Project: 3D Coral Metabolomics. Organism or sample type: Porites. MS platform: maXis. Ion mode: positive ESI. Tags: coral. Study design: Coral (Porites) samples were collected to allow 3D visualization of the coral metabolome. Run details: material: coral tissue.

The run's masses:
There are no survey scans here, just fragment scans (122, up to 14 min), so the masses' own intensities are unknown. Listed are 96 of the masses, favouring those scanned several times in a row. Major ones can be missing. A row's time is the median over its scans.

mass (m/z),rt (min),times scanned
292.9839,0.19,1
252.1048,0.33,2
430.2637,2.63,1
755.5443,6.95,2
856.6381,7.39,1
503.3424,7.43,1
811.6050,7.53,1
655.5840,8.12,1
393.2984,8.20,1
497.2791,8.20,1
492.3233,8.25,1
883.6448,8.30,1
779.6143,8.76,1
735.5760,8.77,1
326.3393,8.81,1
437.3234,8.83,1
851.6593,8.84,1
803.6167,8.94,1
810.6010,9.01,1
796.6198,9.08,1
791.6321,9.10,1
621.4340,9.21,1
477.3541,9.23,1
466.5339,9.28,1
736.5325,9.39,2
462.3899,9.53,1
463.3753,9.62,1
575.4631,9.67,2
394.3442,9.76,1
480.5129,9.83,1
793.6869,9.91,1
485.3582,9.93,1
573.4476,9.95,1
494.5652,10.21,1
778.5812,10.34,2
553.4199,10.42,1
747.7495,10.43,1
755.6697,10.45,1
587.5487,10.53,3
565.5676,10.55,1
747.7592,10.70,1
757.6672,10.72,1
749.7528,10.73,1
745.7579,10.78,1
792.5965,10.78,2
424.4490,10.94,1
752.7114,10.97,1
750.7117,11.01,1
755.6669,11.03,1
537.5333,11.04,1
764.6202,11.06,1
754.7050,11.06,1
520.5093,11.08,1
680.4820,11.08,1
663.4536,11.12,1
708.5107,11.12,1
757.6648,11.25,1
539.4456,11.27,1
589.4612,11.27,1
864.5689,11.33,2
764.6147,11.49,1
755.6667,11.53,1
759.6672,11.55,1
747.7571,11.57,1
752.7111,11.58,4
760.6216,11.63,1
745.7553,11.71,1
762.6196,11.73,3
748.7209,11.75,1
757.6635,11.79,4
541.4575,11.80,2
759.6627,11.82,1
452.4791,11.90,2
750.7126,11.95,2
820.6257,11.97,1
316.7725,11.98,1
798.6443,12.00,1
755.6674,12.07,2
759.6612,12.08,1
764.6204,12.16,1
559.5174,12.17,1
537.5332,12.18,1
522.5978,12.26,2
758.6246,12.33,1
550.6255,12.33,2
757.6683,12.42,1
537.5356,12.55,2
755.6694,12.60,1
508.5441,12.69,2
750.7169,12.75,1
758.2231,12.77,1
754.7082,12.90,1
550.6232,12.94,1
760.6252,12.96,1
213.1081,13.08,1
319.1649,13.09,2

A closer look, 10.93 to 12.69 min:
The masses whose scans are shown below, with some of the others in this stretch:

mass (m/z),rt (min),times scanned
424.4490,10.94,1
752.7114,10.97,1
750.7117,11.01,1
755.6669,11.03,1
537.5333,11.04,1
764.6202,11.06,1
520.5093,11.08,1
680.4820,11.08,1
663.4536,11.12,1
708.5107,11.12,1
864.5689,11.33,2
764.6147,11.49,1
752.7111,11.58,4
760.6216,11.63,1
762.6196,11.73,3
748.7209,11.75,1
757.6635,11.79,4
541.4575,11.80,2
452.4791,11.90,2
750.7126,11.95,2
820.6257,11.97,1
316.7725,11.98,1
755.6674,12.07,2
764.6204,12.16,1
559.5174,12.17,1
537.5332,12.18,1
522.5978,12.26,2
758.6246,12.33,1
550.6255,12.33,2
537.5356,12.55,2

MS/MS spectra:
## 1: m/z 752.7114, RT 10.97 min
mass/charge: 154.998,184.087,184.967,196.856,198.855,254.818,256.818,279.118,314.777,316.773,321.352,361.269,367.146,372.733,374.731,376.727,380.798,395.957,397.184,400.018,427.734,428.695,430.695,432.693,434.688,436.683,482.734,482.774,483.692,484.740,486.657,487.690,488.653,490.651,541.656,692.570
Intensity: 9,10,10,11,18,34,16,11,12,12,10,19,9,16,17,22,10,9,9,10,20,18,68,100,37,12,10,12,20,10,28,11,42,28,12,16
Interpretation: Ion formula probably C47H94NO5+. Much of the strong signal is not assigned to this ion.

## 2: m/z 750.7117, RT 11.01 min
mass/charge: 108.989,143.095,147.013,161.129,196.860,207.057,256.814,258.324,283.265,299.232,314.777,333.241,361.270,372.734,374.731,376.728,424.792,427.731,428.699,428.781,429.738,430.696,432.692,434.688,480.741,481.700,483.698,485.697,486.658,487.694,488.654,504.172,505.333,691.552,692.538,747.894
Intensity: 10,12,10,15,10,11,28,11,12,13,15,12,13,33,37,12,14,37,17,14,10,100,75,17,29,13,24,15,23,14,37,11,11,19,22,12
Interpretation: Ion formula probably C51H92NO2+. Much of the strong signal is not assigned to this ion.

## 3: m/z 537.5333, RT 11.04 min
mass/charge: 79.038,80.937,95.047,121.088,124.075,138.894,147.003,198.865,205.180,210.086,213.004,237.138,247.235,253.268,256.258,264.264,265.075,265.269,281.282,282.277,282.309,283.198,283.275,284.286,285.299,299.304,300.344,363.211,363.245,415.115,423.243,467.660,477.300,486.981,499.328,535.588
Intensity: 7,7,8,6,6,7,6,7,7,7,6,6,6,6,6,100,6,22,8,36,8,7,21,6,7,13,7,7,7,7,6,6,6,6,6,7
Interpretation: Ion formula probably C34H69N2O2+. This ion alone may not settle the call. Much of the strong signal is not assigned to this ion.

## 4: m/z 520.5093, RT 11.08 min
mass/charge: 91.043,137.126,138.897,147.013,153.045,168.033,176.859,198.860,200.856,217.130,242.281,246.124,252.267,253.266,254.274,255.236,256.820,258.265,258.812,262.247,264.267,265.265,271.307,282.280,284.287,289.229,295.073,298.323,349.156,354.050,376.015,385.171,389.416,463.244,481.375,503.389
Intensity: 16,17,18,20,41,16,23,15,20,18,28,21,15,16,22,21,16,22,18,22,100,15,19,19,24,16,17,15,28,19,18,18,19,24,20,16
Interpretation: Cer 18:1;O2/16:0, C34H67NO3, [M+H-H2O]+; ceramide by its class-specific fragments. Double-bond positions are not determined.
Peaks:
  252.267: C17H34N+
  264.267: C18H34N+
  282.280: C18H36NO+
  389.416: C28H53+

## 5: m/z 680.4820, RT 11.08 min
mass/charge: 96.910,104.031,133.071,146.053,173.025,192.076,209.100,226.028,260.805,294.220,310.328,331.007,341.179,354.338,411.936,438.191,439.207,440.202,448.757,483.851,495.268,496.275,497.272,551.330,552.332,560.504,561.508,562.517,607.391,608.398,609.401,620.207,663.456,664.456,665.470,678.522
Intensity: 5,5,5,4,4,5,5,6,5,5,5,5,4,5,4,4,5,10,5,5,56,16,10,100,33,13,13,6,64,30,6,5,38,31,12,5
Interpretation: Likely Tris(2,4-di-tert-butylphenyl)phosphate, CC(C)(C)c1ccc(OP(=O)(Oc2ccc(C(C)(C)C)cc2C(C)(C)C)Oc2ccc(C(C)(C)C)cc2C(C)(C)C)c(C(C)(C)C)c1 (C42H63O4P, [M+NH4]+). Likely class: Organic phosphoric acids and derivatives. A better scan would help confirm this.
Chance of each structure for C42H63O4P [M+NH4]+:
  Tris(2,4-di-tert-butylphenyl)phosphate, CC(C)(C)c1ccc(OP(=O)(Oc2ccc(C(C)(C)C)cc2C(C)(C)C)Oc2ccc(C(C)(C)C)cc2C(C)(C)C)c(C(C)(C)C)c1: 0.74
  other: 0.26
Peaks:
  440.202: C25H31NO4P+
  495.268: C30H40O4P+
  551.330: C34H48O4P+
  607.391: C38H56O4P+ (C4H11N lost)
  663.456: C42H64O4P+ (NH3 lost)

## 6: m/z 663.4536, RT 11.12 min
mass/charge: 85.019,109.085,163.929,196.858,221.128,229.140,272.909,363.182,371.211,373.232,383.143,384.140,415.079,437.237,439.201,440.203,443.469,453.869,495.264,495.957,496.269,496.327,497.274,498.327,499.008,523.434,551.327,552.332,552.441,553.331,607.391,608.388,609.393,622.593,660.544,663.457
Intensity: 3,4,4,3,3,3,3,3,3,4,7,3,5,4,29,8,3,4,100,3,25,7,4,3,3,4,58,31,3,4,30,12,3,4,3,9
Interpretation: Appears at about the same time as scan 5, and together they fit one molecule, C42H63O4P, as [M+NH4]+ there and [M+H]+ here. Formula C42H63O4P, ion [M+H]+. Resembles Tris(2,4-di-tert-butylphenyl)phosphate (CC(C)(C)c1ccc(OP(=O)(Oc2ccc(C(C)(C)C)cc2C(C)(C)C)Oc2ccc(C(C)(C)C)cc2C(C)(C)C)c(C(C)(C)C)c1) but not peak for peak; possibly an isomer. Belongs to Organic acids and derivatives > Organic phosphoric acids and derivatives.
Peaks:
  383.143: C22H24O4P+
  439.201: C26H32O4P+
  495.264: C30H40O4P+
  551.327: C34H48O4P+
  607.391: C38H56O4P+ (C4H8 lost)
  663.457: C42H64O4P+ precursor

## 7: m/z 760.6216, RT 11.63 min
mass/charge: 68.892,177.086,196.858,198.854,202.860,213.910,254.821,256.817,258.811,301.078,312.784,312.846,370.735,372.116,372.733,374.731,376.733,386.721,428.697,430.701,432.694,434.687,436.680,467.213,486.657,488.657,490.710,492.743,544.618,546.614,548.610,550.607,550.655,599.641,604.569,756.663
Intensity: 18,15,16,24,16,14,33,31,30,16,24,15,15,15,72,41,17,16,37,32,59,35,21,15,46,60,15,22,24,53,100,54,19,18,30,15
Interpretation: Ion formula probably C43H87NO7P+. Much of the strong signal is not assigned to this ion.

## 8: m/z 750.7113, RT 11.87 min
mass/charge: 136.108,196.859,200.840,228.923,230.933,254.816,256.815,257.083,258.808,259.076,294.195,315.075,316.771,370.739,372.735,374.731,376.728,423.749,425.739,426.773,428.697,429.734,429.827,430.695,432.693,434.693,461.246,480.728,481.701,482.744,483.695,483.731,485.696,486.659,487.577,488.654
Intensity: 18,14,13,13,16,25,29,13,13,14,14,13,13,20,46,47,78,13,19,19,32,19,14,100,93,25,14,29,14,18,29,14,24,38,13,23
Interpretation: Ion formula probably C51H92NO2+. Much of the strong signal is not assigned to this ion.

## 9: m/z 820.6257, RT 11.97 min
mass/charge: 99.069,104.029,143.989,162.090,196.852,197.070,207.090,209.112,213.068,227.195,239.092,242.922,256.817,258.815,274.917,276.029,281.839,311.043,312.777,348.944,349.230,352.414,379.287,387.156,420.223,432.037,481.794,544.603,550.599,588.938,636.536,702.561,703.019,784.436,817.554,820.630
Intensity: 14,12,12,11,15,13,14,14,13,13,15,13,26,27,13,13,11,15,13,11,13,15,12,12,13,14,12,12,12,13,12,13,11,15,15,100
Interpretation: Ion formula probably C46H87NNaO9+. This ion alone may not settle the call.

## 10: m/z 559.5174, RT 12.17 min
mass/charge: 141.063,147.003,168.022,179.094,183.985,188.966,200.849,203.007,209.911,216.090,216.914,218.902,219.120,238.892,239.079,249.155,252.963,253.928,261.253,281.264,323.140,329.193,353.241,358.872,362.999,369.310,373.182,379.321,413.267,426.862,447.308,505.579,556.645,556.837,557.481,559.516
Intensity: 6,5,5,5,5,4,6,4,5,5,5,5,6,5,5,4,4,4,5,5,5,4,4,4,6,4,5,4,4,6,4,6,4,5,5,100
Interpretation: Ion formula probably C34H68N2NaO2+. This ion alone may not settle the call.

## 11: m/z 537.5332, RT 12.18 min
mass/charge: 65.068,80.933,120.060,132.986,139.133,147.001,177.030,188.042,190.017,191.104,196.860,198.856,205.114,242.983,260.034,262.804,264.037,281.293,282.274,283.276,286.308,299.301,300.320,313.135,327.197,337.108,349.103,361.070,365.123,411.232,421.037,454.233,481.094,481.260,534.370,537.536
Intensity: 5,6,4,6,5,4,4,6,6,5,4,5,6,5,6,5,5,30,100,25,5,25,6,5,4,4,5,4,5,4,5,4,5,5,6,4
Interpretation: Ion formula probably C34H69N2O2+. Much of the strong signal is not assigned to this ion.

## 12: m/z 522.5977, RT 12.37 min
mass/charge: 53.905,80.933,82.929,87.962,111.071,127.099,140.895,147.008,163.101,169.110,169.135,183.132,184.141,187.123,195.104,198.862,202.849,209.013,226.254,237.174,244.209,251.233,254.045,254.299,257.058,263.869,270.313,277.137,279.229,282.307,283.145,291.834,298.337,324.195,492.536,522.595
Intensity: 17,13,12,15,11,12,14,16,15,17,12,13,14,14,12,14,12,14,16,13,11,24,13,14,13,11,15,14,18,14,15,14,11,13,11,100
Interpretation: Ion formula probably C36H76N+. Much of the strong signal is not assigned to this ion.

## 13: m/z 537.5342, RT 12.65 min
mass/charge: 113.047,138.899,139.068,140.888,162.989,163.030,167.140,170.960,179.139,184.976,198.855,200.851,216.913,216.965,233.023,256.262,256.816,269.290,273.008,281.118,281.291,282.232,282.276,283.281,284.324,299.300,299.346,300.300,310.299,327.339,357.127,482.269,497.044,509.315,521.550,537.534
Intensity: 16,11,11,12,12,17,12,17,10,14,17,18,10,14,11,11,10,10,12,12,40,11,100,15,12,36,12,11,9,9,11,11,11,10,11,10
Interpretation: Ion formula probably C34H69N2O2+. Much of the strong signal is not assigned to this ion.

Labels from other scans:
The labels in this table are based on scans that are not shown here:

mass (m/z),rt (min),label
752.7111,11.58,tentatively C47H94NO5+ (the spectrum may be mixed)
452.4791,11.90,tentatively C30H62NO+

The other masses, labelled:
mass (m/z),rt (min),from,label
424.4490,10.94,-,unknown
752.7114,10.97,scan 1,tentatively C47H94NO5+ (the spectrum may be mixed)
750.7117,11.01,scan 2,tentatively C51H92NO2+ (the spectrum may be mixed)
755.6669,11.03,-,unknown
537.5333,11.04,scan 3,tentatively C34H69N2O2+ (the spectrum may be mixed)
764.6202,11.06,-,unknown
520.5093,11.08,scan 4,"Cer 18:1;O2/16:0, C34H67NO3 [M+H-H2O]+"
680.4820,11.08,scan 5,"likely Tris(2,4-di-tert-butylphenyl)phosphate, C42H63O4P [M+NH4]+, usually a lab contaminant"
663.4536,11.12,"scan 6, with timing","probably [M+H]+ of the molecule that gives 680.4820 (likely Tris(2,4-di-tert-butylphenyl)phosphate), usually a lab contaminant"
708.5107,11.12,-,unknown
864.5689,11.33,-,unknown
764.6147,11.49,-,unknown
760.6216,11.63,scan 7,tentatively C43H87NO7P+ (the spectrum may be mixed)
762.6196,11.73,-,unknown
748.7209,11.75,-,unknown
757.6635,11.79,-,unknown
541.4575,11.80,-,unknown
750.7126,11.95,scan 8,tentatively C51H92NO2+ (the spectrum may be mixed)
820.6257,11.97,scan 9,tentatively C46H87NNaO9+
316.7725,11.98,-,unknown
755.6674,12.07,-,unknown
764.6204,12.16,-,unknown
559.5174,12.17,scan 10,tentatively C34H68N2NaO2+
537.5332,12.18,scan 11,tentatively C34H69N2O2+ (the spectrum may be mixed)
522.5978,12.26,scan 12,tentatively C36H76N+ (the spectrum may be mixed)
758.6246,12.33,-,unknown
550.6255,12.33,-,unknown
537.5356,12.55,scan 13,tentatively C34H69N2O2+ (the spectrum may be mixed)

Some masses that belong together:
- At 11.08 min, 2 masses probably come from one molecule, likely Tris(2,4-di-tert-butylphenyl)phosphate (C42H63O4P), usually a lab contaminant: 680.4820 [M+NH4]+ and 663.4536 [M+H]+.